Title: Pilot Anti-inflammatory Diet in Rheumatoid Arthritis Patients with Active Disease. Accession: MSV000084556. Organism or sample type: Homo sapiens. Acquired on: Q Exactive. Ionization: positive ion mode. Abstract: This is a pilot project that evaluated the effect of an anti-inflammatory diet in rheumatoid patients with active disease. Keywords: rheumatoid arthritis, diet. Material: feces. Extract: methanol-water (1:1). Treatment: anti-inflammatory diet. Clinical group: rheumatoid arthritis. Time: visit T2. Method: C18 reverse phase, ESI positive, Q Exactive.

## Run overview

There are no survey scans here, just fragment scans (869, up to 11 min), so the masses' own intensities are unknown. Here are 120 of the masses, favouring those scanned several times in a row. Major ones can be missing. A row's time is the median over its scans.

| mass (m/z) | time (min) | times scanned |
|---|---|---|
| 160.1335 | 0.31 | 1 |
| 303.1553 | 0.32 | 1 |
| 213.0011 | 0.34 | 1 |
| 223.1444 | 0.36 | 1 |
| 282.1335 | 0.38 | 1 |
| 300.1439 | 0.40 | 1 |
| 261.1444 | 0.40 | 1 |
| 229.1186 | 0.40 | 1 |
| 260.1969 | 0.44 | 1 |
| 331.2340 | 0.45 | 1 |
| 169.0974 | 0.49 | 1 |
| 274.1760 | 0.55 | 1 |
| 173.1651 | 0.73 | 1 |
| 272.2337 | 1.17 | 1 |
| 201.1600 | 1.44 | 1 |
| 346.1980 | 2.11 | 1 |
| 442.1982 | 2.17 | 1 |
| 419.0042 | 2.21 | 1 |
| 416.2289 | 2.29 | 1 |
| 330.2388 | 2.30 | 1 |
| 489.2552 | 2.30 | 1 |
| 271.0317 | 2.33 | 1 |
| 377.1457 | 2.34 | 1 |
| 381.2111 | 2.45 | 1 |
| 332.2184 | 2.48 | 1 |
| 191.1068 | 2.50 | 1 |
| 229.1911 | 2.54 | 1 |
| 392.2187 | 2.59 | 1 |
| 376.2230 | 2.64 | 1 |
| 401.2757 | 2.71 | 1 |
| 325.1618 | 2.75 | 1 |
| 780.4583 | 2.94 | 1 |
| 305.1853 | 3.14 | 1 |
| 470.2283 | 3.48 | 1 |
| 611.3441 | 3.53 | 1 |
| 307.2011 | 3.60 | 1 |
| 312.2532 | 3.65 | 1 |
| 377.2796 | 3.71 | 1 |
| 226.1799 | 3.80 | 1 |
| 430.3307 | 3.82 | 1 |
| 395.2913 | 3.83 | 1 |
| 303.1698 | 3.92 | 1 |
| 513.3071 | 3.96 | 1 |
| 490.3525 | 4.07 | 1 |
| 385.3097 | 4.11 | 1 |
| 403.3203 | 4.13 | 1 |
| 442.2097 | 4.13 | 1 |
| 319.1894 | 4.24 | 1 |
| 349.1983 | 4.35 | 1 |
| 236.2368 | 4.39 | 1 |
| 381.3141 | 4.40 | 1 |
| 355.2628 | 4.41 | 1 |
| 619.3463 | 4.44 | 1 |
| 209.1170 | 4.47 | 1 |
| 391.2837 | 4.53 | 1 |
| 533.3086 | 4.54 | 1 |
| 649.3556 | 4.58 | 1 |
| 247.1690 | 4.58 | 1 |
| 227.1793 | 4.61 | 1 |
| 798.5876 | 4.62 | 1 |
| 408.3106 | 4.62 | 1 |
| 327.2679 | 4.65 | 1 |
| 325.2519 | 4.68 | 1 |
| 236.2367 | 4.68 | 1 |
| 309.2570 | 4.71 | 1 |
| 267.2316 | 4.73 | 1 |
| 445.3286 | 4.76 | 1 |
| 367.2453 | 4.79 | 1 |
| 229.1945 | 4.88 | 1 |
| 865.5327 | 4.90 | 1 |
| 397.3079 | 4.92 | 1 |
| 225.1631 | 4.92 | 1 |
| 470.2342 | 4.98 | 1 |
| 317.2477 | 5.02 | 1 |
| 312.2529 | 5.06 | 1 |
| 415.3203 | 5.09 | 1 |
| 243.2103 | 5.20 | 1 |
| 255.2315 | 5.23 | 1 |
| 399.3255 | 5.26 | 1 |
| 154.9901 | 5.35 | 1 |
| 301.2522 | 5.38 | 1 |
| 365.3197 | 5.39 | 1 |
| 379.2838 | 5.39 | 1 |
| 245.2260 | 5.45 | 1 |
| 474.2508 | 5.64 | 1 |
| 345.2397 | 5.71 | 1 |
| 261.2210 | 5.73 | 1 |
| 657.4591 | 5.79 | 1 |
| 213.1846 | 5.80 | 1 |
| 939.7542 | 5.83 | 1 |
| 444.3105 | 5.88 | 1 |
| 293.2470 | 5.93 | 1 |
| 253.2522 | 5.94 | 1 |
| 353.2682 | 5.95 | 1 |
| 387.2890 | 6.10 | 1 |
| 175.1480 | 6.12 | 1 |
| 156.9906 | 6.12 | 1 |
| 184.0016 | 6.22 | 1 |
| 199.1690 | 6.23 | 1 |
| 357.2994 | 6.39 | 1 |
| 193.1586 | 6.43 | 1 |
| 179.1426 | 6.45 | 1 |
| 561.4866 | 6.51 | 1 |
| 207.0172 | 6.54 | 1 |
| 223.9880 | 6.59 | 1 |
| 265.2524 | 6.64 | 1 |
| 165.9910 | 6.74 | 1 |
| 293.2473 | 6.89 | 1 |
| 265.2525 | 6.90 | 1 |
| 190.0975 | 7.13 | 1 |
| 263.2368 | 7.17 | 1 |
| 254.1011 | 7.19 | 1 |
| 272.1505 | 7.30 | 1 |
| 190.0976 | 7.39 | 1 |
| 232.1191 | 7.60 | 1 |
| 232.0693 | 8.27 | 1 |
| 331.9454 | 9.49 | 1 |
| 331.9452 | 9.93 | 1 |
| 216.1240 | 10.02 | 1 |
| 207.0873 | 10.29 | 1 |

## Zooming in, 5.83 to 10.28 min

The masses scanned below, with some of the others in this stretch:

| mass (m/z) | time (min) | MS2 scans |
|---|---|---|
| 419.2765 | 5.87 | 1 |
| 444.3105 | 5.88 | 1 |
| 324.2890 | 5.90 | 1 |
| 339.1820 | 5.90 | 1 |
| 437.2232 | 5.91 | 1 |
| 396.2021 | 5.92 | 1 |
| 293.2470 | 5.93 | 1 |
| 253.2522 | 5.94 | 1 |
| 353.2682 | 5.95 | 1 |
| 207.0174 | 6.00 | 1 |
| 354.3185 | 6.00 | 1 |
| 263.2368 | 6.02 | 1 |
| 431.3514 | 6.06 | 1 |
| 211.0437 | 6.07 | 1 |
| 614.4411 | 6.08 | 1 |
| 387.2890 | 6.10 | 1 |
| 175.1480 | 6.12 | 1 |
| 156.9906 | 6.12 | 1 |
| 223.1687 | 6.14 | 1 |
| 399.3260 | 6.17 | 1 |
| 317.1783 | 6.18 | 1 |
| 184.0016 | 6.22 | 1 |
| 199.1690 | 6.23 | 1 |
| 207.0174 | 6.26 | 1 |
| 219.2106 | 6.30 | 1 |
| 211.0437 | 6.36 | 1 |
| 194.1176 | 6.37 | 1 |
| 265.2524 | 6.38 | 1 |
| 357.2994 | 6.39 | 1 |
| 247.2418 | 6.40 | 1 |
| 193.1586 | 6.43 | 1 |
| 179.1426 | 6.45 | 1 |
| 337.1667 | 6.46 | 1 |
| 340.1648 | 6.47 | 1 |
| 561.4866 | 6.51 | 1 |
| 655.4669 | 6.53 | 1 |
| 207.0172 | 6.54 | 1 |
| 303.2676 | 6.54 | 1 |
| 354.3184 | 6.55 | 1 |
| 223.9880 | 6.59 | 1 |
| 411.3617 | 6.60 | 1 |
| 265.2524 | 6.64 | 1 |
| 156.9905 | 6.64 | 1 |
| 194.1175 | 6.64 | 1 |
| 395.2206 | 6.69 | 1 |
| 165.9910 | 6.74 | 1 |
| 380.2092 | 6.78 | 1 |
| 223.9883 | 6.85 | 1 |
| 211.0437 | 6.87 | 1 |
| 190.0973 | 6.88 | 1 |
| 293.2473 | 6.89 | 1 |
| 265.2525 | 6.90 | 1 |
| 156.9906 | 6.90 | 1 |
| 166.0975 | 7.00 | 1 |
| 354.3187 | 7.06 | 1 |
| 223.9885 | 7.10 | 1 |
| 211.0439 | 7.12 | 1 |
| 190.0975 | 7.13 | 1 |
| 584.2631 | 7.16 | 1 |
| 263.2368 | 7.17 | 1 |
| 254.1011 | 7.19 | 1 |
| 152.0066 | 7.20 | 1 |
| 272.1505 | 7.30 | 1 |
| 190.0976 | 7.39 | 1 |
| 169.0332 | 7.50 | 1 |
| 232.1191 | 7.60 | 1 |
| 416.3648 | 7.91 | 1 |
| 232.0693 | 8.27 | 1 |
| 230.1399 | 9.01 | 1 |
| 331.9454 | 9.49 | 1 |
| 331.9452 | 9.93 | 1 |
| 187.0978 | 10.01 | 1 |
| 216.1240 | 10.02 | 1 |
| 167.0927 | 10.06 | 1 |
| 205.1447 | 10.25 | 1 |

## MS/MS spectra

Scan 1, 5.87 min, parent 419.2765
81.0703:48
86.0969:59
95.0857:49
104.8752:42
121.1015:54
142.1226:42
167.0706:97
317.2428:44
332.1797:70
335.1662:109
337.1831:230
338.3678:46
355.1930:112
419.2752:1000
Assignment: By mass alone: 121.1015 C9H13+, 95.0857 C7H11+, 86.0969 C5H12N+, 81.0703 C6H9+. Often a marker: 86.0969 (leucine or isoleucine immonium); isomers are possible. No confident formula. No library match.

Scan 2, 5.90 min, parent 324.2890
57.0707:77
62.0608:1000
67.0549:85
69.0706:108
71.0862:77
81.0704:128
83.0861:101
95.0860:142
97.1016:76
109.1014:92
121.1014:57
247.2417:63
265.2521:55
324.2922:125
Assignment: A weak lead: NAE 18:2, C20H37NO2, [M+H]+.
Assigned peaks: m/z 57.0707 C4H9+ | m/z 62.0608 C2H8NO+ | m/z 67.0549 C5H7+ | m/z 69.0706 C5H9+ | m/z 71.0862 C5H11+ | m/z 81.0704 C6H9+ | m/z 83.0861 C6H11+ | m/z 95.0860 C7H11+ | m/z 97.1016 C7H13+ | m/z 109.1014 C8H13+ | m/z 121.1014 C9H13+ | m/z 247.2417 C18H31+ | m/z 265.2521 C18H33O+ | m/z 324.2922 C20H38NO2+ precursor

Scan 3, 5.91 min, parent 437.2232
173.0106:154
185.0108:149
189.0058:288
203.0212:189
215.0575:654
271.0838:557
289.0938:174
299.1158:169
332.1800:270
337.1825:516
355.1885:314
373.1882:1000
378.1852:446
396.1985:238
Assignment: No confident formula. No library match.

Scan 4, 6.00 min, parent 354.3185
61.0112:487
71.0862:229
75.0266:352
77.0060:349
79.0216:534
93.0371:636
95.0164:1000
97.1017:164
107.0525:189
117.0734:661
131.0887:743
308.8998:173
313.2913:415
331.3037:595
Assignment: By mass alone: 97.1017 C7H13+, 71.0862 C5H11+. No confident formula. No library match.

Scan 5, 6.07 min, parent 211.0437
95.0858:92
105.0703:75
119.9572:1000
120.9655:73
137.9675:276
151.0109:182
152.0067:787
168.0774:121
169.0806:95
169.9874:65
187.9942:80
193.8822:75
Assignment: By mass alone: 105.0703 C8H9+. No confident formula. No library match.

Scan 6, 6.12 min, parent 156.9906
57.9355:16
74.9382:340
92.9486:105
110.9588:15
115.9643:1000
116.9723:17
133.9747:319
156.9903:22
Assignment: Likely inorganic or metal-containing ion.

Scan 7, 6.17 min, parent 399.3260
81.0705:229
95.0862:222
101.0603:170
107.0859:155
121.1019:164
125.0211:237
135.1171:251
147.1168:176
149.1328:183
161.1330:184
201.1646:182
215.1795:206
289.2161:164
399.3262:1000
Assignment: C27H43O2+; most likely C27H46O4 as [M+H-2H2O]+. No structure assigned. Class: Steroids and steroid derivatives.
Assigned peaks: m/z 81.0705 C6H9+ | m/z 95.0862 C7H11+ | m/z 101.0603 C5H9O2+ | m/z 107.0859 C8H11+ | m/z 121.1019 C9H13+ | m/z 135.1171 C10H15+ | m/z 147.1168 C11H15+ | m/z 149.1328 C11H17+ | m/z 161.1330 C12H17+ | m/z 201.1646 C15H21+ | m/z 215.1795 C16H23+ | m/z 289.2161 C19H29O2+ | m/z 399.3262 C27H43O2+ precursor
Structure candidates for C27H46O4 [M+H-2H2O]+, most likely first: CCCOC(=O)CCC(C)C1CCC2C3CCC4CC(O)CCC4(C)C3CC(O)C12C, p=0.26 | CC(C)OC(=O)CCC(C)C1CCC2C3CCC4CC(O)CCC4(C)C3CC(O)C12C (in silico), p=0.03 | not listed, p=0.71

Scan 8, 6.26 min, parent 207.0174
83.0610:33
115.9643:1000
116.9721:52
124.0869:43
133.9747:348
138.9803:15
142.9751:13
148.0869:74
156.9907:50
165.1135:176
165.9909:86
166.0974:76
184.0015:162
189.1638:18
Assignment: No confident formula. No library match.

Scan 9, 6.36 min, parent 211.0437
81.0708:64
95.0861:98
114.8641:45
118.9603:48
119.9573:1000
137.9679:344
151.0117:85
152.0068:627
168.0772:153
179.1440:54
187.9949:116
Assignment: By mass alone: 81.0708 C6H9+. No confident formula. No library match.

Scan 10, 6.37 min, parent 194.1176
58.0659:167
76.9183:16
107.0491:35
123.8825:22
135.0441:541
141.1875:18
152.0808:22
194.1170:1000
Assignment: [M]+ of C11H16NO2; best candidate, uncertain: (4-carboxyphenyl)methyl-trimethylazanium, C[N+](C)(C)Cc1ccc(C(=O)O)cc1.
Assigned peaks: m/z 58.0659 C3H8N+ | m/z 107.0491 C7H7O+ | m/z 135.0441 C8H7O2+ | m/z 194.1170 C11H16NO2+ precursor
Structure candidates for C11H16NO2 [M]+, most likely first: (4-carboxyphenyl)methyl-trimethylazanium, C[N+](C)(C)Cc1ccc(C(=O)O)cc1, p=0.58 | (3-carboxyphenyl)methyl-trimethylazanium, C[N+](C)(C)Cc1cccc(C(=O)O)c1, p=0.06 | not listed, p=0.36

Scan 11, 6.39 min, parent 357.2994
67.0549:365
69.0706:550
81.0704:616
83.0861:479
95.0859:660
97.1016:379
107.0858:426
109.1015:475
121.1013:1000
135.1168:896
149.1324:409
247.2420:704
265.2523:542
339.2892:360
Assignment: A weak lead: MG 18:1, C21H40O4, [M+H]+.
Assigned peaks: m/z 67.0549 C5H7+ | m/z 69.0706 C5H9+ | m/z 81.0704 C6H9+ | m/z 83.0861 C6H11+ | m/z 95.0859 C7H11+ | m/z 97.1016 C7H13+ | m/z 107.0858 C8H11+ | m/z 109.1015 C8H13+ | m/z 121.1013 C9H13+ | m/z 135.1168 C10H15+ | m/z 149.1324 C11H17+ | m/z 247.2420 C18H31+ | m/z 265.2523 C18H33O+ | m/z 339.2892 C21H39O3+

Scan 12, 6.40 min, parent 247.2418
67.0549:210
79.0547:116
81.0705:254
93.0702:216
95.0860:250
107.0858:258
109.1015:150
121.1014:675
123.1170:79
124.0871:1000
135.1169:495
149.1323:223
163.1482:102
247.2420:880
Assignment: The ion is C18H31+.
Assigned peaks: m/z 67.0549 C5H7+ | m/z 79.0547 C6H7+ | m/z 81.0705 C6H9+ | m/z 93.0702 C7H9+ | m/z 95.0860 C7H11+ | m/z 107.0858 C8H11+ | m/z 109.1015 C8H13+ | m/z 121.1014 C9H13+ | m/z 123.1170 C9H15+ | m/z 135.1169 C10H15+ | m/z 149.1323 C11H17+ | m/z 163.1482 C12H19+ | m/z 247.2420 C18H31+ precursor
Structure candidates, most likely first: octadeca-7,9,12-trien-6-ol, CCCCCC=CCC=CC=CC(O)CCCCC as [M+H-H2O]+, p=0.16 | octadeca-9,12,15-trien-8-ol, CCC=CCC=CCC=CC(O)CCCCCCC as [M+H-H2O]+, p=0.08 | octadeca-3,6,9,12-tetraene, CCC=CCC=CCC=CCC=CCCCCC as [M+H]+, p=0.06 | not listed, p=0.70

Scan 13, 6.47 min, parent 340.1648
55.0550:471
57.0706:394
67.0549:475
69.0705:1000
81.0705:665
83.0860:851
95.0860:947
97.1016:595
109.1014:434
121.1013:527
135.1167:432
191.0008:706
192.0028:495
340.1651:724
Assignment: By mass alone: 135.1167 C10H15+, 121.1013 C9H13+, 109.1014 C8H13+, 97.1016 C7H13+, 95.0860 C7H11+, 83.0860 C6H11+, 81.0705 C6H9+, 69.0705 C5H9+, 67.0549 C5H7+, 57.0706 C4H9+, 55.0550 C4H7+. Tentative formulas, best first: C19H22N3O3+, score 0.47. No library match.

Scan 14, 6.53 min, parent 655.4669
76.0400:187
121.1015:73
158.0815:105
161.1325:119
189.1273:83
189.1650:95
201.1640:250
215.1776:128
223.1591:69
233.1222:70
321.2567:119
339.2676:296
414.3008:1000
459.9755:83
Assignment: C39H63N2O6+; most likely C39H59NO6 as [M+NH4]+. No structure assigned. Class: Steroids and steroid derivatives.
Assigned peaks: m/z 76.0400 C2H6NO2+ | m/z 121.1015 C9H13+ | m/z 158.0815 C7H12NO3+ | m/z 161.1325 C12H17+ | m/z 189.1273 C13H17O+ | m/z 189.1650 C14H21+ | m/z 201.1640 C15H21+ | m/z 339.2676 C24H35O+ | m/z 414.3008 C26H40NO3+
Structure candidates for C39H59NO6 [M+NH4]+, most likely first: CC(C)Cc1ccc(C(C)C(=O)OC2CCC3(C)C(C2)CC(O)C2C3CCC3(C)C(C(C)CCC(=O)NCC(=O)O)CCC23)cc1 (in silico), p=0.10 | CC(C)Cc1ccc(C(C)C(=O)OC2CC3CC(O)CCC3(C)C3CCC4(C)C(C(C)CCC(=O)NCC(=O)O)CCC4C23)cc1 (in silico), p=0.04 | not listed, p=0.86

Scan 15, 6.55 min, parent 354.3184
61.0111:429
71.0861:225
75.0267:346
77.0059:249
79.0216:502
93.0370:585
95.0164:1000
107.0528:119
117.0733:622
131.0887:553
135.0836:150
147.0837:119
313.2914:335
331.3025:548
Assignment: By mass alone: 71.0861 C5H11+. No confident formula. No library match.

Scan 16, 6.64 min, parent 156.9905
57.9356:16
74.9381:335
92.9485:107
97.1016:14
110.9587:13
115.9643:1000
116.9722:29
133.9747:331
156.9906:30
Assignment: Likely inorganic or metal-containing ion.

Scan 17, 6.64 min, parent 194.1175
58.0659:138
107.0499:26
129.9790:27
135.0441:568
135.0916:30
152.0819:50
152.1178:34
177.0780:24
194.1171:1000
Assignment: [M]+ of C11H16NO2; best candidate, uncertain: (4-carboxyphenyl)methyl-trimethylazanium, C[N+](C)(C)Cc1ccc(C(=O)O)cc1.
Assigned peaks: m/z 58.0659 C3H8N+ | m/z 107.0499 C7H7O+ | m/z 135.0441 C8H7O2+ | m/z 194.1171 C11H16NO2+ precursor
Structure candidates for C11H16NO2 [M]+, most likely first: (4-carboxyphenyl)methyl-trimethylazanium, C[N+](C)(C)Cc1ccc(C(=O)O)cc1, p=0.57 | (3-carboxyphenyl)methyl-trimethylazanium, C[N+](C)(C)Cc1cccc(C(=O)O)c1, p=0.06 | not listed, p=0.37

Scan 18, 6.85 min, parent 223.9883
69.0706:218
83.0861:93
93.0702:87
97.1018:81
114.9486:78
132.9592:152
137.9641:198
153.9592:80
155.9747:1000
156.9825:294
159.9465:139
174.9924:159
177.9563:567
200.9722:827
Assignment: Likely inorganic or metal-containing ion.

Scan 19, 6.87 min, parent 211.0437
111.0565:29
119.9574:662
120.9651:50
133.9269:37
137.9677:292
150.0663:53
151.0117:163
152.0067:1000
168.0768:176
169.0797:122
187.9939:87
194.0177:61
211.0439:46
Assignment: Tentative formulas, best first: C6H16BrN2O+, score 0.15. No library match.

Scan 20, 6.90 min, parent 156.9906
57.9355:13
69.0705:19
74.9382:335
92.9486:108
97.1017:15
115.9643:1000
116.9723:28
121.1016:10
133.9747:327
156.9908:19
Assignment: Likely inorganic or metal-containing ion.

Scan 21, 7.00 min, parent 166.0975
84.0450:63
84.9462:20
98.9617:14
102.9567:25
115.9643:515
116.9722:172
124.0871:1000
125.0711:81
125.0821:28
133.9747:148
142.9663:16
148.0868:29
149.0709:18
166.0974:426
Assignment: C8H12N3O+; most likely C8H11N3O as [M+H]+. No structure assigned. This scan alone may not settle the call.
Assigned peaks: m/z 84.0450 C4H6NO+ | m/z 124.0871 C6H10N3+ | m/z 125.0711 C6H9N2O+ | m/z 166.0974 C8H12N3O+ precursor

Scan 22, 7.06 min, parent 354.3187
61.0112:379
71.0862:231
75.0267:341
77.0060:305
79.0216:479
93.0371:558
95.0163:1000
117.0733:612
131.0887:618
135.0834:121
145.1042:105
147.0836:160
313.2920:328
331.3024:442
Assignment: By mass alone: 71.0862 C5H11+. No confident formula. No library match.

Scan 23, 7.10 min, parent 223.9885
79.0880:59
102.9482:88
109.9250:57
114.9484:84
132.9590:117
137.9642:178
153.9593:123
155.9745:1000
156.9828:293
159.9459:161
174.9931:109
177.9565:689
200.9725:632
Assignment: Likely inorganic or metal-containing ion.

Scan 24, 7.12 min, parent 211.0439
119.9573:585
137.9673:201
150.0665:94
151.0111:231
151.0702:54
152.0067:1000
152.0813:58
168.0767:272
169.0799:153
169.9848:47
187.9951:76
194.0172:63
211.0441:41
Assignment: Tentative formulas, best first: C6H16BrN2O+, score 0.08. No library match.

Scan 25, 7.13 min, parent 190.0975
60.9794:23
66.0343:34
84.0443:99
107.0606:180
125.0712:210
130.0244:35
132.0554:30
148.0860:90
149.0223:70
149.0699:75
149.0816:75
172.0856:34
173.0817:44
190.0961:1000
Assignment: Tentative formulas, best first: C10H12N3O+, score 0.82. Top candidate: [M+H]+ of C10H11N3O. Under C10H12N3O+: assigned ions: 132.0554 C7H6N3+, 125.0712 C6H9N2O+, 107.0606 C6H7N2+, 84.0443 C4H6NO+, 66.0343 C4H4N+. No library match.

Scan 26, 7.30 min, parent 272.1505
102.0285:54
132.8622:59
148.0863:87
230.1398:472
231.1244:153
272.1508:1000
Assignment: Losses from the precursor: C2H2O to 230.1398. No confident formula. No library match.

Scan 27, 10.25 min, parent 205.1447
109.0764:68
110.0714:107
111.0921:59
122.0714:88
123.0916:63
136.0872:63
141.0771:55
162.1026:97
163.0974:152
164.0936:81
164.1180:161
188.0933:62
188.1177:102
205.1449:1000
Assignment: Losses from the precursor: NH3 to 188.1177, C3H6 to 163.0974. By mass alone: 164.1180 C9H14N3+, 162.1026 C9H12N3+, 136.0872 C7H10N3+, 123.0916 C7H11N2+, 122.0714 C6H8N3+, 111.0921 C6H11N2+, 110.0714 C5H8N3+, 109.0764 C6H9N2+. Often a marker: 110.0714 (histidine immonium); isomers are possible. No confident formula. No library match.

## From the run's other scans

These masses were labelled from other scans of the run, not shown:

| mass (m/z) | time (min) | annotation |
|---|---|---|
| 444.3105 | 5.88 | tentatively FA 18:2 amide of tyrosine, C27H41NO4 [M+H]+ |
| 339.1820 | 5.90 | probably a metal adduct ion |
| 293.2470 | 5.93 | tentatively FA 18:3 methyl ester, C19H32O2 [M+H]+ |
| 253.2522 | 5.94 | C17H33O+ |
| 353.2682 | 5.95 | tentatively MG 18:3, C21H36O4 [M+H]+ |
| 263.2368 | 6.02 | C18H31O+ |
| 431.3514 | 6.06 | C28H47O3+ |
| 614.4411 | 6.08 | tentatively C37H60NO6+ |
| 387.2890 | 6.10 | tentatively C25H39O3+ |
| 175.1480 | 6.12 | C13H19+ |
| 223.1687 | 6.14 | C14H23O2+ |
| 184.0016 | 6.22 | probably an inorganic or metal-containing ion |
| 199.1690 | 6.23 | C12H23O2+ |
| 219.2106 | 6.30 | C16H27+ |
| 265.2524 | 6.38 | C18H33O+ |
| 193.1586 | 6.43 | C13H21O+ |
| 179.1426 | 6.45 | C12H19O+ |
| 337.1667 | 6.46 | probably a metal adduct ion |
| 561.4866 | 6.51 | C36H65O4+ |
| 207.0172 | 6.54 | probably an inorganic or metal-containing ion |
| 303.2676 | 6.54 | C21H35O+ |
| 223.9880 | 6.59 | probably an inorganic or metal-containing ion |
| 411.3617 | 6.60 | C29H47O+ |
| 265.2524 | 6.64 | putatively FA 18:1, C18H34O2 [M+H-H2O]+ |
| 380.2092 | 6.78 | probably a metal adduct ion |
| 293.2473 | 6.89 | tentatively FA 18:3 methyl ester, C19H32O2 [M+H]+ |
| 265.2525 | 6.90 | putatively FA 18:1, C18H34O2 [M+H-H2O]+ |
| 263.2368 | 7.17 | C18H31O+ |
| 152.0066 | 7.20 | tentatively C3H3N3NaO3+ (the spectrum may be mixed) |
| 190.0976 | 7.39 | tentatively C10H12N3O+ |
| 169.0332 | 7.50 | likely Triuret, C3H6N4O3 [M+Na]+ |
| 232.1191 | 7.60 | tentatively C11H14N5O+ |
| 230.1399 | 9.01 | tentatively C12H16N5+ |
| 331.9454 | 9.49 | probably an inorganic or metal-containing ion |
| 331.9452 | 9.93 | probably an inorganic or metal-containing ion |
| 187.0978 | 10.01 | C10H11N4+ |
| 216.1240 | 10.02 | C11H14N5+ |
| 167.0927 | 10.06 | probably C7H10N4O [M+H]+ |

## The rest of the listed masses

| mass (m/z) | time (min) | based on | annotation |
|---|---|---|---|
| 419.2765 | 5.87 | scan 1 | unassigned |
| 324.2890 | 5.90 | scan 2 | tentatively NAE 18:2, C20H37NO2 [M+H]+ |
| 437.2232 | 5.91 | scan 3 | unassigned |
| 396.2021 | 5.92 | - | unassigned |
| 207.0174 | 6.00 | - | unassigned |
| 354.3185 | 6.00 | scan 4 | unassigned |
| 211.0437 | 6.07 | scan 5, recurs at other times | unassigned (perhaps background, or a peak's tail) |
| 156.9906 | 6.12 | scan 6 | probably an inorganic or metal-containing ion |
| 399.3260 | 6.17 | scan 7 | probably C27H46O4 [M+H-2H2O]+ |
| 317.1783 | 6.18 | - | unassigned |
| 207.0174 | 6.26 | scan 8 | unassigned |
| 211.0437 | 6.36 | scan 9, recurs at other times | unassigned (perhaps background, or a peak's tail) |
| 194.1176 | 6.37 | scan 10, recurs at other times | tentatively (4-carboxyphenyl)methyl-trimethylazanium, C11H16NO2 [M]+, usually a lab contaminant (perhaps background, or a peak's tail) |
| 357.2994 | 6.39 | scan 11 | tentatively MG 18:1, C21H40O4 [M+H]+ |
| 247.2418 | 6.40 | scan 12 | C18H31+ |
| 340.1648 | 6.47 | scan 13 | unassigned |
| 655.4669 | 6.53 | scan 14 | probably C39H59NO6 [M+NH4]+ |
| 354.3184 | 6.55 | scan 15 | unassigned |
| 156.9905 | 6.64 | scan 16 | probably an inorganic or metal-containing ion |
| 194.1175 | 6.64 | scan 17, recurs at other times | tentatively (4-carboxyphenyl)methyl-trimethylazanium, C11H16NO2 [M]+, usually a lab contaminant (perhaps background, or a peak's tail) |
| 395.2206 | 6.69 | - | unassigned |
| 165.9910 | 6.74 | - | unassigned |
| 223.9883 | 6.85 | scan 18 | probably an inorganic or metal-containing ion |
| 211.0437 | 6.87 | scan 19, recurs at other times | unassigned (perhaps background, or a peak's tail) |
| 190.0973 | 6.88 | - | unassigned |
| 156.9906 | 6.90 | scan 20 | probably an inorganic or metal-containing ion |
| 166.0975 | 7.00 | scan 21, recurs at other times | probably C8H11N3O [M+H]+ (perhaps background, or a peak's tail) |
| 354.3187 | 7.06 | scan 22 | unassigned |
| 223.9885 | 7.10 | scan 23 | probably an inorganic or metal-containing ion |
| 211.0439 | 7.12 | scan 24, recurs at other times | unassigned (perhaps background, or a peak's tail) |
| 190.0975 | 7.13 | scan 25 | unassigned |
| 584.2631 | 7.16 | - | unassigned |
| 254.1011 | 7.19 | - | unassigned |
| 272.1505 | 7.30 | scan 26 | unassigned |
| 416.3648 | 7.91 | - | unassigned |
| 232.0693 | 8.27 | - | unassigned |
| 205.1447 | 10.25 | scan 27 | unassigned |